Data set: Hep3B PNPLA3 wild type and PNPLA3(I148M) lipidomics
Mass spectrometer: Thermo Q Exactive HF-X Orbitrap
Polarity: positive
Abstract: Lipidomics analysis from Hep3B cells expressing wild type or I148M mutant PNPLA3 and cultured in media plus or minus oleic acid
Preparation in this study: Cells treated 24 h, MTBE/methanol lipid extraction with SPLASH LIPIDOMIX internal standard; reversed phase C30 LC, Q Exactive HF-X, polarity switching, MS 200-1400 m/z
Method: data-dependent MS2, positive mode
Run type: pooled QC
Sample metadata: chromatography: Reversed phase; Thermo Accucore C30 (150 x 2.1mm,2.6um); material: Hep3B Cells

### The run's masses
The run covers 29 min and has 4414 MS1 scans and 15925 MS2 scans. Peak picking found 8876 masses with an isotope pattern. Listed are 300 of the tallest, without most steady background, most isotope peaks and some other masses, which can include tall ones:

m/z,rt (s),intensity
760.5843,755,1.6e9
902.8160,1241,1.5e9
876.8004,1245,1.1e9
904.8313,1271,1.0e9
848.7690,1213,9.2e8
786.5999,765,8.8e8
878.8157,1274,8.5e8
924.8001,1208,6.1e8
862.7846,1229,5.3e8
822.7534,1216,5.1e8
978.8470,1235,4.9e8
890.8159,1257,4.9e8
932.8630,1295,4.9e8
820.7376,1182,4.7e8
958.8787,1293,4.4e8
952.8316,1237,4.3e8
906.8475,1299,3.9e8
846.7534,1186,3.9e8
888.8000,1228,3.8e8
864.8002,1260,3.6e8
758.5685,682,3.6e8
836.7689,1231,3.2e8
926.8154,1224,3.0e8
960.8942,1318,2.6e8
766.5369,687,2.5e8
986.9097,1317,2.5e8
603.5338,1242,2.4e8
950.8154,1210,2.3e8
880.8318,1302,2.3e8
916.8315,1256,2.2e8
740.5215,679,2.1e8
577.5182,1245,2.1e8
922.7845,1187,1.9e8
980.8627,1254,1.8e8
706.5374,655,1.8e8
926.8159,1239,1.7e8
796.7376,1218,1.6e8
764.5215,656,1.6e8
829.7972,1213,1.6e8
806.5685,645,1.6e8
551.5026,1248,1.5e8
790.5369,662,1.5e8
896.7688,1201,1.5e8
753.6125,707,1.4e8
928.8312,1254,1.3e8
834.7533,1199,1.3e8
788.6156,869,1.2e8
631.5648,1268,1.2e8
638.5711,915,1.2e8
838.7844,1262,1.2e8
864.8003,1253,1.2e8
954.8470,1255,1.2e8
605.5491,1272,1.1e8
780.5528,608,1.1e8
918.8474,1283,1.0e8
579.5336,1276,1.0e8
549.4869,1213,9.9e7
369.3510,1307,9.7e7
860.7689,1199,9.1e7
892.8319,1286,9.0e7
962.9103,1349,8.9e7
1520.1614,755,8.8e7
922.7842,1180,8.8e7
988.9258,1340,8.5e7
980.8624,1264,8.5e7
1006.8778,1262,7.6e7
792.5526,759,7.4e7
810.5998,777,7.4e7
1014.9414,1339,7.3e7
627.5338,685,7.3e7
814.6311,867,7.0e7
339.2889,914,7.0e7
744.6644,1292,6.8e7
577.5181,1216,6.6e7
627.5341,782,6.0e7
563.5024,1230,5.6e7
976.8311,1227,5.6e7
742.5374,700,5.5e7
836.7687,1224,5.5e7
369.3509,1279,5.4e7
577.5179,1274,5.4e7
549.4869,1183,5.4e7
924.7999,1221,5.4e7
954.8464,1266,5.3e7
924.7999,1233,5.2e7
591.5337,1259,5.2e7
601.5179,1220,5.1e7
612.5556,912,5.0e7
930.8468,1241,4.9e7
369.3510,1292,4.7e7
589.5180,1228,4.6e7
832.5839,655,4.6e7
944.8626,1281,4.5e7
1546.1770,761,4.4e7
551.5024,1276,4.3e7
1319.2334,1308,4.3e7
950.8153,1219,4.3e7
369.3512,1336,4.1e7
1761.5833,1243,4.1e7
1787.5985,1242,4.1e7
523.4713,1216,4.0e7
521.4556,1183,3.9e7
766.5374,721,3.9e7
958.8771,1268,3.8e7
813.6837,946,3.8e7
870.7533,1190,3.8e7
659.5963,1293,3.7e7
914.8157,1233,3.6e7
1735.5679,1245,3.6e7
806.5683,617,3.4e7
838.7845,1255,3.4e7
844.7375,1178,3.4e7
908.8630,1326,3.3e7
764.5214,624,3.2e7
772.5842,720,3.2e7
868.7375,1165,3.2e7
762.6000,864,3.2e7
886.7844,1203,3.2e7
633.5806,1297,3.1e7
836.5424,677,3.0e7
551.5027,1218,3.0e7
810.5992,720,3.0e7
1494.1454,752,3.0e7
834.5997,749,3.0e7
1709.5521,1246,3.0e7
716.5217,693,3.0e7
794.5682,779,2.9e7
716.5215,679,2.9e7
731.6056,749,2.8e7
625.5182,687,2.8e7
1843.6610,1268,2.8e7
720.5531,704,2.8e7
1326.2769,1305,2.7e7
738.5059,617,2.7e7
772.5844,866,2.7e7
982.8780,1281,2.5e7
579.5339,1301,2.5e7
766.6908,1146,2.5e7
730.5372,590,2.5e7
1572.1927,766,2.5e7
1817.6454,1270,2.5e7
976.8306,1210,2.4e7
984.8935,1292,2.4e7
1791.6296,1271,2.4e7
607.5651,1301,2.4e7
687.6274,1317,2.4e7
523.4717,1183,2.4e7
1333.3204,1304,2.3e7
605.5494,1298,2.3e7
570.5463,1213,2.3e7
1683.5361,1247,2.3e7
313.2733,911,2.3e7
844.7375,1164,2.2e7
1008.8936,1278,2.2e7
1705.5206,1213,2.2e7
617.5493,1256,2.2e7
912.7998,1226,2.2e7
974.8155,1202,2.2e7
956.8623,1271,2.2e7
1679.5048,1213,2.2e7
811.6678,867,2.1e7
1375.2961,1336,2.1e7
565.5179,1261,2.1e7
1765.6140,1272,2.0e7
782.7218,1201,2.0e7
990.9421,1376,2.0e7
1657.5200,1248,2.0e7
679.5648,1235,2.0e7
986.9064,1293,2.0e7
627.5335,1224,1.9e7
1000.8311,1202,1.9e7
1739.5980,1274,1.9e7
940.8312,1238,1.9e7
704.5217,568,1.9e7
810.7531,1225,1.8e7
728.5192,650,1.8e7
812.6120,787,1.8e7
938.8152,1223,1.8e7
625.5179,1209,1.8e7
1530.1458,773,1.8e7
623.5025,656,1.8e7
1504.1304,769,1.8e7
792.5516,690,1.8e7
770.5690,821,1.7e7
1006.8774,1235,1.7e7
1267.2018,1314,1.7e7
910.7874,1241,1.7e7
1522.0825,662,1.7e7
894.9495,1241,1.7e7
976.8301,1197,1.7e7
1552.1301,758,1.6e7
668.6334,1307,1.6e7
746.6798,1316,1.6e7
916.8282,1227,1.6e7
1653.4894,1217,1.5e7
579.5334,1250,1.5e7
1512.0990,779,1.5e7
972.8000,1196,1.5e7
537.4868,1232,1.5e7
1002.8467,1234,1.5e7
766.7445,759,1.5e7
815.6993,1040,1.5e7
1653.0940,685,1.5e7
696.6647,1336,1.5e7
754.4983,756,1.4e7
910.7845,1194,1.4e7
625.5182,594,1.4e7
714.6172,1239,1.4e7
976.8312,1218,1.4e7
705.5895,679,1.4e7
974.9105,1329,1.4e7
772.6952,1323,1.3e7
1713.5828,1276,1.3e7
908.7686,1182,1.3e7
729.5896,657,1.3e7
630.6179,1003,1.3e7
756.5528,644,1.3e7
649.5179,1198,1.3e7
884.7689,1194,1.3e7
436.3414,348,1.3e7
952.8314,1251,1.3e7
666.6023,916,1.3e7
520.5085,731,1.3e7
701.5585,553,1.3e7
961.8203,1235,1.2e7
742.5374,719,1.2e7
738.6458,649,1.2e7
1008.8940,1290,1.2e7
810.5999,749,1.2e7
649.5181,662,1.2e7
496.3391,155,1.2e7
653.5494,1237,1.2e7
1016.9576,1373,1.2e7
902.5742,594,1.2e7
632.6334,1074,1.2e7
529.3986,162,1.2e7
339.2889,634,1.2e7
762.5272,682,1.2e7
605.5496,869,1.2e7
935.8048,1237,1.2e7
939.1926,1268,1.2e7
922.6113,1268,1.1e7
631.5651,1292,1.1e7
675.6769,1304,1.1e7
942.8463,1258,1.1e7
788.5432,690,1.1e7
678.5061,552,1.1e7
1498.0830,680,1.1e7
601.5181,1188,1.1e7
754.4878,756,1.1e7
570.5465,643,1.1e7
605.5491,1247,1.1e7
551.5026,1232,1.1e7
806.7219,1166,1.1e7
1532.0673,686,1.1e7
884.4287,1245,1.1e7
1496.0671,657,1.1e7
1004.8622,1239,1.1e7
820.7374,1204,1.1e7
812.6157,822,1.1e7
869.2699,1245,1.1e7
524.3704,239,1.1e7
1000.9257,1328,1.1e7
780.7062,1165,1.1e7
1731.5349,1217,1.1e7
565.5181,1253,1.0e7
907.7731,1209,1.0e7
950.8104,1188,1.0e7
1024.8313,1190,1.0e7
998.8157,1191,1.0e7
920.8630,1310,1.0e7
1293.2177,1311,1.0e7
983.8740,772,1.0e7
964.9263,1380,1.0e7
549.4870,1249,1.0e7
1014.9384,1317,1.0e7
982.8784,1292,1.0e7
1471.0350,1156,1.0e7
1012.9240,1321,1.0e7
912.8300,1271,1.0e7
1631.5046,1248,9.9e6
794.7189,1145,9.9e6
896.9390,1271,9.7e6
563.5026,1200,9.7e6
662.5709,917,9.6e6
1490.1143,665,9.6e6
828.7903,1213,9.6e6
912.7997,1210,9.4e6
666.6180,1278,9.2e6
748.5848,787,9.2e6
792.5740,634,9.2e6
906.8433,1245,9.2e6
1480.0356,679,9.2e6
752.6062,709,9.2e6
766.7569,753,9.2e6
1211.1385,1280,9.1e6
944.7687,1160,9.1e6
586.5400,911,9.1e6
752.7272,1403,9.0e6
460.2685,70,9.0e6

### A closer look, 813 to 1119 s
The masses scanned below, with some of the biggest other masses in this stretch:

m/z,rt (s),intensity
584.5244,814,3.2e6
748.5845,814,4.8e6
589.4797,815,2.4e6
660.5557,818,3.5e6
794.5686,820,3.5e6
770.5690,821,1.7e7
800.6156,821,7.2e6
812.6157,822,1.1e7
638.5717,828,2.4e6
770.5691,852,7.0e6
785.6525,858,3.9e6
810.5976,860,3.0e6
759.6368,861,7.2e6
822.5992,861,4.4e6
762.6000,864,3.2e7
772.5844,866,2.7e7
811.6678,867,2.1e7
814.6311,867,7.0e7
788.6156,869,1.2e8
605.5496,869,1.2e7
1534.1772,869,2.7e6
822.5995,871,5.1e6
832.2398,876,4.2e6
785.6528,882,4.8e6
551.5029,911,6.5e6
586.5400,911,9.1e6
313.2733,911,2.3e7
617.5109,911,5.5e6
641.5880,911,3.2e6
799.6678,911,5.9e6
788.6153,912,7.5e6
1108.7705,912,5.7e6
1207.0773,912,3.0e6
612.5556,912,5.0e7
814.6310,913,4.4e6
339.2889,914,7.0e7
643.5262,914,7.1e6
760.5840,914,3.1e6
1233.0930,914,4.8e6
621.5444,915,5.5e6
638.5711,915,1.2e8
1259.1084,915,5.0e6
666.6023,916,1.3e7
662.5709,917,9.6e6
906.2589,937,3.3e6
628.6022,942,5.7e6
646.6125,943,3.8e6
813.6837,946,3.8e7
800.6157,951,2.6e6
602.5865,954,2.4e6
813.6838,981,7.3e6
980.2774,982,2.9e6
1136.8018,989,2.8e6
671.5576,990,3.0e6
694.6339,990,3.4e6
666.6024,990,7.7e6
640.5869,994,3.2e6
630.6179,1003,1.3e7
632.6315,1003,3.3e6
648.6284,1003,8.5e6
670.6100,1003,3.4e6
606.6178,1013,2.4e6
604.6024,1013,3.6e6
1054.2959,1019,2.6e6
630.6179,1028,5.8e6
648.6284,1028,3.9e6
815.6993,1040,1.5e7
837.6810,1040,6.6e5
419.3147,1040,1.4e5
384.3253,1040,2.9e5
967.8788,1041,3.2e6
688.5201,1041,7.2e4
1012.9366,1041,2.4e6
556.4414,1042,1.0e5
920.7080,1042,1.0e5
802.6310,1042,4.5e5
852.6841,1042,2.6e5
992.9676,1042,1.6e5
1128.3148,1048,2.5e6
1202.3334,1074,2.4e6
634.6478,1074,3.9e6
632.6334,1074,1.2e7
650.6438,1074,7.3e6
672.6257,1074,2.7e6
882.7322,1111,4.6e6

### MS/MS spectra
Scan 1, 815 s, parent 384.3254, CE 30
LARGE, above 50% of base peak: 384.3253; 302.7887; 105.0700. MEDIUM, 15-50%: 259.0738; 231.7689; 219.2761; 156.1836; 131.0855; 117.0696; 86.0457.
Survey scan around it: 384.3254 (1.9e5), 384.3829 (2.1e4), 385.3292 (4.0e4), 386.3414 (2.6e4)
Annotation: Formula: undetermined. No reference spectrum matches.

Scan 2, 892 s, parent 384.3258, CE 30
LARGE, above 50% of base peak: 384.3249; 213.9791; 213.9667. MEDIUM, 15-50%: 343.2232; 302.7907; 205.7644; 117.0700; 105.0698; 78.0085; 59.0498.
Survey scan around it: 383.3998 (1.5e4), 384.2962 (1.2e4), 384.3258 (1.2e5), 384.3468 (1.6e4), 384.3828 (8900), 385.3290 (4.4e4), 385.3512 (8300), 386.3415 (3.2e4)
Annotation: Composition C26H42NO+; not identified further. This scan alone may not settle the call. Much of the strong signal is not assigned to this ion.

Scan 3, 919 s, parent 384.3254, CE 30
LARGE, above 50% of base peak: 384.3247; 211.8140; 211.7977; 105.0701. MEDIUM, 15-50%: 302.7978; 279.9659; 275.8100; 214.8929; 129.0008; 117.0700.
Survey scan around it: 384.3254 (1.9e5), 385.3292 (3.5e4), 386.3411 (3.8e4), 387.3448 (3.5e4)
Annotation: Formula: undetermined. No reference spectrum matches.

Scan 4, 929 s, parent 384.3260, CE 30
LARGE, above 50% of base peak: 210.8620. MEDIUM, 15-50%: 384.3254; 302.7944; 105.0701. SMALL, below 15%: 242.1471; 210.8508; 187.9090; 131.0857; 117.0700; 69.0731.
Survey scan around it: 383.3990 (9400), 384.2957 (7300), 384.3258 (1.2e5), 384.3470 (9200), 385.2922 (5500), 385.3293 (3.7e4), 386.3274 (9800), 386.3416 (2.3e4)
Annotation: Tentative composition C26H42NO+. Much of the strong signal is not assigned to this ion.

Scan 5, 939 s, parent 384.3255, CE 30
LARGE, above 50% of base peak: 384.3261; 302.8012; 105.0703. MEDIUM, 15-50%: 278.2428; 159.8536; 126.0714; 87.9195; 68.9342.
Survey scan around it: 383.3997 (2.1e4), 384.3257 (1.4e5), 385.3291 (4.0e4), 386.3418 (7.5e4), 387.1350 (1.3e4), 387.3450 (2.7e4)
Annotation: Tentative composition C26H42NO+. Much of the strong signal is not assigned to this ion.

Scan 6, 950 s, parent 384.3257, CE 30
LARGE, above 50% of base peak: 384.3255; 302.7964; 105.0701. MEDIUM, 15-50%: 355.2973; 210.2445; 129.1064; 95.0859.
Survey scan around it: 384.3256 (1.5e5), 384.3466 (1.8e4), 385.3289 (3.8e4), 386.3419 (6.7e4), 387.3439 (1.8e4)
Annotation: Tentative composition C26H42NO+.

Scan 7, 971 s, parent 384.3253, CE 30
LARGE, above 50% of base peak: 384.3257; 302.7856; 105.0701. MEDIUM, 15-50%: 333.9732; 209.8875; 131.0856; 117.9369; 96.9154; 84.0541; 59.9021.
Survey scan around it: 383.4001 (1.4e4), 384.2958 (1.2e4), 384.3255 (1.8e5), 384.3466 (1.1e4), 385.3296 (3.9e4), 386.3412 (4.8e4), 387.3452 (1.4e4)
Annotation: Tentative composition C26H42NO+. This scan alone may not settle the call. Much of the strong signal is not assigned to this ion.

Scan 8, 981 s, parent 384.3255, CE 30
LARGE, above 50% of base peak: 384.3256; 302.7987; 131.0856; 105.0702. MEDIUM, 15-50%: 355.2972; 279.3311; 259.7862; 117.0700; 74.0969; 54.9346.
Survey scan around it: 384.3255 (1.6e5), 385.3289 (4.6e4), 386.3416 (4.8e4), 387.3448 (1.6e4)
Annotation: Composition C26H42NO+; not identified further.

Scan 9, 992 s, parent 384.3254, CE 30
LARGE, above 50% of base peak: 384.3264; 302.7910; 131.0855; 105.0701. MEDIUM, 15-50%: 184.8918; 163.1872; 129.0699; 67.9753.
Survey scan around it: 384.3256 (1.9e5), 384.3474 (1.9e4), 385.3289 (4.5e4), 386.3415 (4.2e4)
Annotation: Tentative composition C26H42NO+.
Peak assignments: 105.0701: C8H9+; 129.0699: C10H9+; 131.0855: C10H11+; 384.3264: precursor

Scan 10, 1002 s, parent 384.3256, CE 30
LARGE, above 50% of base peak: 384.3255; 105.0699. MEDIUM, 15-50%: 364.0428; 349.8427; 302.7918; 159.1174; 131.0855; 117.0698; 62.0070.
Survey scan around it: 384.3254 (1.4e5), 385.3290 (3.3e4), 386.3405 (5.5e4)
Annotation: Composition C26H42NO+; not identified further.
Peak assignments: 105.0699: C8H9+; 117.0698: C9H9+; 131.0855: C10H11+; 159.1174: C12H15+; 384.3255: precursor

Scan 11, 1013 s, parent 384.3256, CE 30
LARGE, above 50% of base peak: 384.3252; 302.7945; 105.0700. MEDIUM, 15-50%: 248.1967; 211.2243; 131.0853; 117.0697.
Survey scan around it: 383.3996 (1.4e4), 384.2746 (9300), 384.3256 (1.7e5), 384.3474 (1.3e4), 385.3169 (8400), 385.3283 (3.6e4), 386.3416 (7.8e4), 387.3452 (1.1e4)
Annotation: Composition C26H42NO+; not identified further. This scan alone may not settle the call.
Peak assignments: 105.0700: C8H9+; 117.0697: C9H9+; 131.0853: C10H11+; 384.3252: precursor

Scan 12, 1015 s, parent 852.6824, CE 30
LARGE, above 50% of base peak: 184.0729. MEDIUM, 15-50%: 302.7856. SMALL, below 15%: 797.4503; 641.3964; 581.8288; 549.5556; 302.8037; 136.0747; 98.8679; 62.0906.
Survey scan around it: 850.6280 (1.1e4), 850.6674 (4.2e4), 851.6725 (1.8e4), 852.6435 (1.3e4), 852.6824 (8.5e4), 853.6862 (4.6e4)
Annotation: [M+H]+ of PC O-42:4, C50H94NO7P (rule-based lipid annotation).
Peak assignments: 184.0729: C5H15NO4P+

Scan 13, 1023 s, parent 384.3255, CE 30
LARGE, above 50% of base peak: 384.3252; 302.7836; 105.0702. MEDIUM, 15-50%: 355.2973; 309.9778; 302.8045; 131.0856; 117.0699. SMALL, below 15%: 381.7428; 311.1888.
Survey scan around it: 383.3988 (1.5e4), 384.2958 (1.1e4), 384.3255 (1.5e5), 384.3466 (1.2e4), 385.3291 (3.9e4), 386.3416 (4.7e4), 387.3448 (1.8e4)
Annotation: Formula: undetermined. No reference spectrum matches.

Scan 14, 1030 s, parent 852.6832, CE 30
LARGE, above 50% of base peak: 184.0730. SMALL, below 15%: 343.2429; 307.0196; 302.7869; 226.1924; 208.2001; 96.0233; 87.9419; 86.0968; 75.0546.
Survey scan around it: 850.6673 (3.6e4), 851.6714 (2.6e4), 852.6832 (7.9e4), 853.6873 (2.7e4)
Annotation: Lipid: PC O-42:4 (C50H94NO7P, [M+H]+).
Peak assignments: 86.0968: C5H12N+; 184.0730: C5H15NO4P+; 343.2429: C26H31+

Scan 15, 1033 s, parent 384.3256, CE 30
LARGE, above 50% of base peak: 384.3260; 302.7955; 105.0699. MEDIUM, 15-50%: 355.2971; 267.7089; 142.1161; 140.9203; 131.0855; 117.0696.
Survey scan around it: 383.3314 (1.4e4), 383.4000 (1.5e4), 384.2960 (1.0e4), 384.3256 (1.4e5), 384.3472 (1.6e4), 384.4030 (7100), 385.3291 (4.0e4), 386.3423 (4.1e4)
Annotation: Composition C26H42NO+; not identified further. This scan alone may not settle the call.

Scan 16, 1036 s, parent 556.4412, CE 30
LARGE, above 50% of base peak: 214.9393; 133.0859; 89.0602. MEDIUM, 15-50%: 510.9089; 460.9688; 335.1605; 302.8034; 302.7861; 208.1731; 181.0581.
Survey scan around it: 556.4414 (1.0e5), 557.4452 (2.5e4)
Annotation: Tentative composition C28H62NO9+. Much of the strong signal is not assigned to this ion.

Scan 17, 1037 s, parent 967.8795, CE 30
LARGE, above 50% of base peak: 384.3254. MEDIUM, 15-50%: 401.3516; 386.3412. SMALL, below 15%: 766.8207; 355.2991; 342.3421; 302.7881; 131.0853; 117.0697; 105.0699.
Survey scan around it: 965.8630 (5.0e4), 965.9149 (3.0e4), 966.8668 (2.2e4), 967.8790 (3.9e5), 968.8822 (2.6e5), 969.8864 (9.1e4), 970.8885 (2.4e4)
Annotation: Formula: undetermined. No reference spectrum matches.

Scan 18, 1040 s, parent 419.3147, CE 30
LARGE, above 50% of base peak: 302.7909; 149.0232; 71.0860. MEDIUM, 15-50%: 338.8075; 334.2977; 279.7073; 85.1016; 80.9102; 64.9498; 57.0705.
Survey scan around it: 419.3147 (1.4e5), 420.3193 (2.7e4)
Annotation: Tentative composition C26H43O4+. Class: Benzene and substituted derivatives.
Peak assignments: 57.0705: C4H9+; 71.0860: C5H11+; 85.1016: C6H13+; 149.0232: C8H5O3+

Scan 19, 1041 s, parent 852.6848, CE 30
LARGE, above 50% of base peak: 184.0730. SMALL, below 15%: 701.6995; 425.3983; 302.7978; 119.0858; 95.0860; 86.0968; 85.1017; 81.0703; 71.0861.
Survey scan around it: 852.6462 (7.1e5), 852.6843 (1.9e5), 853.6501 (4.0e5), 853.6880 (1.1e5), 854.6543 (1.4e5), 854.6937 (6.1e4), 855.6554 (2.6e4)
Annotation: Ion C50H95NO7P+, likely [M+H]+ of C50H94NO7P; structure open. This scan alone may not settle the call. The spectrum may be mixed.
Peak assignments: 71.0861: C5H11+; 81.0703: C6H9+; 86.0968: C5H12N+; 95.0860: C7H11+; 119.0858: C9H11+; 184.0730: C5H15NO4P+

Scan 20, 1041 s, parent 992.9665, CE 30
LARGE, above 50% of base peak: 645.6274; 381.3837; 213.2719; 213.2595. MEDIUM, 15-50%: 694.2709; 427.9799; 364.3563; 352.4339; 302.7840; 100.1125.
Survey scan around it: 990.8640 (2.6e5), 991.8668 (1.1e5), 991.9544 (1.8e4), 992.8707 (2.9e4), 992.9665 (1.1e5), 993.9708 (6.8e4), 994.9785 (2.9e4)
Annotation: Formula: undetermined. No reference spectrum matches.

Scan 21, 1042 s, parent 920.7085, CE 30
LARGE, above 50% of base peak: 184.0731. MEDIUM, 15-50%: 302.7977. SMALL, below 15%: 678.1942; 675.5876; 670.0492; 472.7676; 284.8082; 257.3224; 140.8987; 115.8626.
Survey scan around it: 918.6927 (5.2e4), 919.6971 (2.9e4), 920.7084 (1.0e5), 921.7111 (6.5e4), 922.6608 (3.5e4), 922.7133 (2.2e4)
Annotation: Lipid: PC 46:5 (C54H98NO8P, [M+H]+). Sum composition; the individual chains are not resolved.
Peak assignments: 184.0731: C5H15NO4P+

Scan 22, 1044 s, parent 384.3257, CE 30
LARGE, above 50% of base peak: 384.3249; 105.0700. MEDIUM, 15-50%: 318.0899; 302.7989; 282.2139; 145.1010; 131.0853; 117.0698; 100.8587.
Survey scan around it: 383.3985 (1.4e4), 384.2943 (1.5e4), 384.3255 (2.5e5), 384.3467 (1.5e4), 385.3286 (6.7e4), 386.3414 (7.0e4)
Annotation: Composition C26H42NO+; not identified further.
Peak assignments: 105.0700: C8H9+; 117.0698: C9H9+; 131.0853: C10H11+; 145.1010: C11H13+; 384.3249: precursor

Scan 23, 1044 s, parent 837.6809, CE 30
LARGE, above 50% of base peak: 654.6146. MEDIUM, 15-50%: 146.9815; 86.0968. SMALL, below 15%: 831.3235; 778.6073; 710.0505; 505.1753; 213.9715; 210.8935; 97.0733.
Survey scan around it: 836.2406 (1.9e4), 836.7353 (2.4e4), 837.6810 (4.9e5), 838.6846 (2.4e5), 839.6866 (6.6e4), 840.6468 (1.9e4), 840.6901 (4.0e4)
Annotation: Composition C47H95N2NaO6P+; not identified further.

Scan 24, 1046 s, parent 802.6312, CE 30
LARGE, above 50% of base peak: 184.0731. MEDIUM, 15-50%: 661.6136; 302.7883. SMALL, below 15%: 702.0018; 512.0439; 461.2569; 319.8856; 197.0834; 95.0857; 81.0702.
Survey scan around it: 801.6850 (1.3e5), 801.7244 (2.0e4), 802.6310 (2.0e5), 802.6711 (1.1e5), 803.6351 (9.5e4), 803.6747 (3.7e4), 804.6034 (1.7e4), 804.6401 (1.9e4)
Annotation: Composition C45H89NO8P+; not identified further. Class: Glycerophospholipids.
Peak assignments: 81.0702: C6H9+; 95.0857: C7H11+; 184.0731: C5H15NO4P+; 661.6136: C43H81O4+

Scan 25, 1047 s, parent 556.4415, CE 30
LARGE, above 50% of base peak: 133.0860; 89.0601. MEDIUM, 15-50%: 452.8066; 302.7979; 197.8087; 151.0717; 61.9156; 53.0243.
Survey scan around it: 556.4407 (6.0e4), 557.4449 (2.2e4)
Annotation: Tentatively Octaethylene glycol monododecyl ether, CCCCCCCCCCCCOCCOCCOCCOCCOCCOCCOCCOCCO or a related isomer (C28H58O9, [M+NH4]+).

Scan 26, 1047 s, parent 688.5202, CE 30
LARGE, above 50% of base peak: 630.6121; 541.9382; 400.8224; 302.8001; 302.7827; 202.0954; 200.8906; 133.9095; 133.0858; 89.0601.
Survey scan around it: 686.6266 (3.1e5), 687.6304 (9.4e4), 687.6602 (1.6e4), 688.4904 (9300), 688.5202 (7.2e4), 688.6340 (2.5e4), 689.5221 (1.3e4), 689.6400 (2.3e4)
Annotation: Reads as inorganic or metal-containing ion.

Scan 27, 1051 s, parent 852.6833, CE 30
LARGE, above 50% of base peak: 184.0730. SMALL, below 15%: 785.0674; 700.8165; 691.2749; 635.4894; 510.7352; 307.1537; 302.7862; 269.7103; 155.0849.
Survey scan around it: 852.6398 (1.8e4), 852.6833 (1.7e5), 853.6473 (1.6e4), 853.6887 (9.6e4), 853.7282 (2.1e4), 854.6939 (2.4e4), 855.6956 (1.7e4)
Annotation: Lipid: PC O-42:4 (C50H94NO7P, [M+H]+). Only the total of carbons and double bonds is known.
Peak assignments: 184.0730: C5H15NO4P+

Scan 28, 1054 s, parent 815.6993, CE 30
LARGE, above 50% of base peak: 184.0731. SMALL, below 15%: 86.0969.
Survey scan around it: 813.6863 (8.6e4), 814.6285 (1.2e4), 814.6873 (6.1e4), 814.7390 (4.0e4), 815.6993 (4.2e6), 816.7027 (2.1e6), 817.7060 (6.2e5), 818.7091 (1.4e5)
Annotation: [M+H]+ of SM 42:1;O2, C47H95N2O6P.
Peak assignments: 86.0969: C5H12N+; 184.0731: C5H15NO4P+

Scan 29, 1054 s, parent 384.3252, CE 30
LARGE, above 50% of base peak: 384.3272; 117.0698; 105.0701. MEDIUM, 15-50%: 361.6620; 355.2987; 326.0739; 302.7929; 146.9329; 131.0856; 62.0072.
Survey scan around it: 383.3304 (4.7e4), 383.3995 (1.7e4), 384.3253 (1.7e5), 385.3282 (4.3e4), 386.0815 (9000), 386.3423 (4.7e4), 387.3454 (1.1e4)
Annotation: Composition C26H42NO+; not identified further. This scan alone may not settle the call.
Peak assignments: 105.0701: C8H9+; 117.0698: C9H9+; 131.0856: C10H11+; 384.3272: precursor

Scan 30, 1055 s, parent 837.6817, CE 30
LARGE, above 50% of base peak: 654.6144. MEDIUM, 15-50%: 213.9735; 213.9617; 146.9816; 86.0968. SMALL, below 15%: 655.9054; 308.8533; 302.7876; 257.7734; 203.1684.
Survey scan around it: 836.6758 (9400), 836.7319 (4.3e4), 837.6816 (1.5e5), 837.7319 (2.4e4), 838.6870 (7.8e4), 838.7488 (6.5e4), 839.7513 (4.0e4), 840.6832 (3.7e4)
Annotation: Appears at about the same time as scan 28, and together they fit one molecule, C47H95N2O6P, as [M+H]+ there and [M+Na]+ here. So this ion is probably C47H95N2NaO6P+.

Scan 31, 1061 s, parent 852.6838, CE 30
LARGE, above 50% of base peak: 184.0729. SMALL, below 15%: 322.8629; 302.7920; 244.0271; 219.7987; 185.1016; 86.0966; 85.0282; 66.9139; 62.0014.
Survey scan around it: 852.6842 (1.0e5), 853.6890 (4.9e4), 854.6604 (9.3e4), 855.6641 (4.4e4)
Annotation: Level 3: PC O-42:4 | C50H94NO7P | [M+H]+.
Peak assignments: 85.0282: C4H5O2+; 86.0966: C5H12N+; 184.0729: C5H15NO4P+

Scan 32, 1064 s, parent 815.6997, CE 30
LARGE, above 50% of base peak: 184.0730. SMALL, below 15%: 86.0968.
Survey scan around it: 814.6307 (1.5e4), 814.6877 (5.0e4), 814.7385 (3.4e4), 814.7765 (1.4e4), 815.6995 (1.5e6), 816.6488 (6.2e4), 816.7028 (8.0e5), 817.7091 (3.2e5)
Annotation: sphingomyelin; SM 42:1;O2; C47H95N2O6P; [M+H]+.
Peak assignments: 184.0730: C5H15NO4P+

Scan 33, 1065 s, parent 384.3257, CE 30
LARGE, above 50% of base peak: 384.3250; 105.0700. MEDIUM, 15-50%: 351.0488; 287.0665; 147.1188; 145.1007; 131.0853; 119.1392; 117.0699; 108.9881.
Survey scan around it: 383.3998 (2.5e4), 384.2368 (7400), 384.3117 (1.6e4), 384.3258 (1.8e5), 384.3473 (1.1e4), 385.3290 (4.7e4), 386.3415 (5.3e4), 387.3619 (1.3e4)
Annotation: Composition C26H42NO+; not identified further.
Peak assignments: 105.0700: C8H9+; 117.0699: C9H9+; 131.0853: C10H11+; 145.1007: C11H13+; 384.3250: precursor

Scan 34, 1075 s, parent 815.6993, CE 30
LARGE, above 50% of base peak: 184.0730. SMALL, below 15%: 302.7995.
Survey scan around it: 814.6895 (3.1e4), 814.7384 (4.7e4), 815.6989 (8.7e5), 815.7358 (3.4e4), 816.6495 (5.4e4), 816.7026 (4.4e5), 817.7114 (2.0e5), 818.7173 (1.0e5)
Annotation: Level 3: SM 42:1;O2 | C47H95N2O6P | [M+H]+. Sum composition; the individual chains are not resolved.
Peak assignments: 184.0730: C5H15NO4P+

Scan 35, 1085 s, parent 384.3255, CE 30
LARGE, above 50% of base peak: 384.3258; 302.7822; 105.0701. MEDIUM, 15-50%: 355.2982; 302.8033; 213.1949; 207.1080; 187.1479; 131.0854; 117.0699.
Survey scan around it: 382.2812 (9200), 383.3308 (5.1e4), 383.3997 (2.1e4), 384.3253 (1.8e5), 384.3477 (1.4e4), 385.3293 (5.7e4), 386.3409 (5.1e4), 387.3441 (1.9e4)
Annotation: Composition C26H42NO+; not identified further.
Peak assignments: 105.0701: C8H9+; 117.0699: C9H9+; 131.0854: C10H11+; 187.1479: C14H19+; 384.3258: precursor

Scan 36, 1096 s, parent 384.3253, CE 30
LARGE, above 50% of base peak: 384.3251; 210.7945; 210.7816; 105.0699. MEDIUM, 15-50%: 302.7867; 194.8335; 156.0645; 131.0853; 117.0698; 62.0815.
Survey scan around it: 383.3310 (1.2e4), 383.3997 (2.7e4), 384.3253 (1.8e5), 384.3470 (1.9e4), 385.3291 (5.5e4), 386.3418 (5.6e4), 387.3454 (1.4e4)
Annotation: Composition C26H42NO+; not identified further. This scan alone may not settle the call. Much of the strong signal is not assigned to this ion.

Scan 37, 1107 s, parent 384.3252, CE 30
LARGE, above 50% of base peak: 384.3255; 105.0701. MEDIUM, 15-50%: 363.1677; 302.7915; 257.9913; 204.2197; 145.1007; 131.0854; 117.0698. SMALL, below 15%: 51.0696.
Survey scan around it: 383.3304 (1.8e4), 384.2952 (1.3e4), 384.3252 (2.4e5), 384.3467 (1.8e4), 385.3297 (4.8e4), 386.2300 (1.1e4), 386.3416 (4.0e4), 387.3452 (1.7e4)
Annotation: Tentative composition C26H42NO+. May be an in-source fragment.
Peak assignments: 105.0701: C8H9+; 117.0698: C9H9+; 131.0854: C10H11+; 145.1007: C11H13+; 384.3255: precursor

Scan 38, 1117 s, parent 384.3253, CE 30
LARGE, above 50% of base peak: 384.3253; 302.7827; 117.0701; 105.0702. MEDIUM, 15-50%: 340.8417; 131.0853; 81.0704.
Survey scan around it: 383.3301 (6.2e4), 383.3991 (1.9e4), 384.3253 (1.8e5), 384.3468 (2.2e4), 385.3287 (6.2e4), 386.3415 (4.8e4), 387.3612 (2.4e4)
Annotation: Composition C26H42NO+; not identified further. May be an in-source fragment.
Peak assignments: 81.0704: C6H9+; 105.0702: C8H9+; 117.0701: C9H9+; 131.0853: C10H11+; 384.3253: precursor

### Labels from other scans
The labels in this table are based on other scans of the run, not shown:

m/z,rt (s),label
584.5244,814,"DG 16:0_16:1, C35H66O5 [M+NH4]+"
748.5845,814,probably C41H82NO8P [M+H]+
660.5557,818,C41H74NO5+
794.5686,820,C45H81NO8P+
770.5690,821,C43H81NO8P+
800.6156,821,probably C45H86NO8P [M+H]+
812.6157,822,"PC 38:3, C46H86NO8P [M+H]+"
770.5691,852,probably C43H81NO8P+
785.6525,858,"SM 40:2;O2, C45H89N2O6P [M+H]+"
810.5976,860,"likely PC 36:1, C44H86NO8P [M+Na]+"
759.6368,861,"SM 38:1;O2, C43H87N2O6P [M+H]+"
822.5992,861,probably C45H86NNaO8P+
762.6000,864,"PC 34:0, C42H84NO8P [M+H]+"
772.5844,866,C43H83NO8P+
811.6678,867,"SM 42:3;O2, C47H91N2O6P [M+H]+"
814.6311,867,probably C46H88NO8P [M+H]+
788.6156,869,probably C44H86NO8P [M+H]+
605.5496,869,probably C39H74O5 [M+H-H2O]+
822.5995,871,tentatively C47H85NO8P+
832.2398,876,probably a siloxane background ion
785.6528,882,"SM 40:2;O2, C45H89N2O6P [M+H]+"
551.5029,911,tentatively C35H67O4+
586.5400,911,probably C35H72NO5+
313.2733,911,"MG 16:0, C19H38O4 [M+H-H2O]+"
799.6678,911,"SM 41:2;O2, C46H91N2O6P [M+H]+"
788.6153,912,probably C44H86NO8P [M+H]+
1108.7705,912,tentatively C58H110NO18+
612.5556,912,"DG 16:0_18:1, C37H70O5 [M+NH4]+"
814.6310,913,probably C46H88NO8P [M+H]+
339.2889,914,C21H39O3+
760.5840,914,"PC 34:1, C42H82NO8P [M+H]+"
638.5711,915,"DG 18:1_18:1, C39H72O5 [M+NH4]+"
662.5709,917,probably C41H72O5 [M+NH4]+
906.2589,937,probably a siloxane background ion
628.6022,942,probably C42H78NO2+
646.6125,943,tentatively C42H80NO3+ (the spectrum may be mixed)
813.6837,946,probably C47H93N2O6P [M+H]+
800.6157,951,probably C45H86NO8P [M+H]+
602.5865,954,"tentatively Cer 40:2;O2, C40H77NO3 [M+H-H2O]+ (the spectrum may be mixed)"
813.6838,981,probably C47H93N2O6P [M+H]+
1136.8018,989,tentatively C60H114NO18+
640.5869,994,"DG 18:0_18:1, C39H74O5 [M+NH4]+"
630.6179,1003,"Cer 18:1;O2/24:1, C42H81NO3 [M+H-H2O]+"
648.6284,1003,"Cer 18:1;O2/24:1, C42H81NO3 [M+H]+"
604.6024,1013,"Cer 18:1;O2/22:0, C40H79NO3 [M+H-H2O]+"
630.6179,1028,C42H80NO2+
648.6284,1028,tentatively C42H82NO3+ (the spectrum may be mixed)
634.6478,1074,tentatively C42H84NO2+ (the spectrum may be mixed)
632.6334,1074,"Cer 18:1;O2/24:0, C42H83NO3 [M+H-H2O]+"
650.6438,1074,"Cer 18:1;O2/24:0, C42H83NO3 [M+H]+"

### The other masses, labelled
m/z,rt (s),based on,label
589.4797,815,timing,probably [M+Na]+ of the molecule that gives 584.5244 (DG 16:0_16:1)
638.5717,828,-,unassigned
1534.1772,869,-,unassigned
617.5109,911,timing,probably [M+Na]+ of the molecule that gives 612.5556 (DG 16:0_18:1)
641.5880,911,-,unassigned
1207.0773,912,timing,probably [2M+NH4]+ of the molecule that gives 612.5556 (DG 16:0_18:1)
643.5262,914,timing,probably [M+Na]+ of the molecule that gives 638.5711 (DG 18:1_18:1)
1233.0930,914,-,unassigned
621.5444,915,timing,probably [M+H]+ of the molecule that gives 638.5711 (DG 18:1_18:1)
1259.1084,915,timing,probably [2M+NH4]+ of the molecule that gives 638.5711 (DG 18:1_18:1)
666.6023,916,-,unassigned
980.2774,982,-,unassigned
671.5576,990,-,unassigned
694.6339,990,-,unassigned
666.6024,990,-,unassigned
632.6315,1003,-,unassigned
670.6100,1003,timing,probably [M+Na]+ of the molecule that gives 648.6284 (Cer 18:1;O2/24:1)
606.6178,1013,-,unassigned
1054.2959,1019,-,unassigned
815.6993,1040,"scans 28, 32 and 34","SM 42:1;O2, C47H95N2O6P [M+H]+"
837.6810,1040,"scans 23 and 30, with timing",probably [M+Na]+ of the molecule that gives 815.6993 (SM 42:1;O2)
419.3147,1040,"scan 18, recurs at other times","tentatively C26H43O4+ (perhaps background, or a peak's tail)"
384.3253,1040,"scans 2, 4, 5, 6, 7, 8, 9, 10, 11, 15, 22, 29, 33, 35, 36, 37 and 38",probably C26H42NO+ (the spectrum may be mixed)
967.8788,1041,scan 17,unassigned
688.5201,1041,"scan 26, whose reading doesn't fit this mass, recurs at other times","unassigned (perhaps background, or a peak's tail)"
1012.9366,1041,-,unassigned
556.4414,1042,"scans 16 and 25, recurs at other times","tentatively Octaethylene glycol monododecyl ether or an isomer, C28H58O9 [M+NH4]+, usually a lab contaminant (perhaps background, or a peak's tail)"
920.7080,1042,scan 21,"PC 46:5, C54H98NO8P [M+H]+"
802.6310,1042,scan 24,C45H89NO8P+
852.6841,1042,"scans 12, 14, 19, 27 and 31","PC O-42:4, C50H94NO7P [M+H]+"
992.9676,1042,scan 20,unassigned
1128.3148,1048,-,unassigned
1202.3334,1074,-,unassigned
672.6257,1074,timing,probably [M+Na]+ of the molecule that gives 650.6438 (Cer 18:1;O2/24:0)
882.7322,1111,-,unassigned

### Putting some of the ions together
- At 814 s, 2 masses probably come from one molecule, DG 16:0_16:1 (C35H66O5): 584.5244 [M+NH4]+ and 589.4797 [M+Na]+.
- At 912 s, 3 masses probably come from one molecule, DG 16:0_18:1 (C37H70O5): 612.5556 [M+NH4]+, 617.5109 [M+Na]+ and 1207.0773 [2M+NH4]+.
- At 915 s, 4 masses probably come from one molecule, DG 18:1_18:1 (C39H72O5): 638.5711 [M+NH4]+, 621.5444 [M+H]+, 643.5262 [M+Na]+ and 1259.1084 [2M+NH4]+.
- At 1003 s, 2 masses probably come from one molecule, Cer 18:1;O2/24:1 (C42H81NO3): 648.6284 [M+H]+ and 670.6100 [M+Na]+.
- At 1040 s, 2 masses probably come from one molecule, SM 42:1;O2 (C47H95N2O6P): 815.6993 [M+H]+ and 837.6810 [M+Na]+.
- At 1074 s, 2 masses probably come from one molecule, Cer 18:1;O2/24:0 (C42H83NO3): 650.6438 [M+H]+ and 672.6257 [M+Na]+.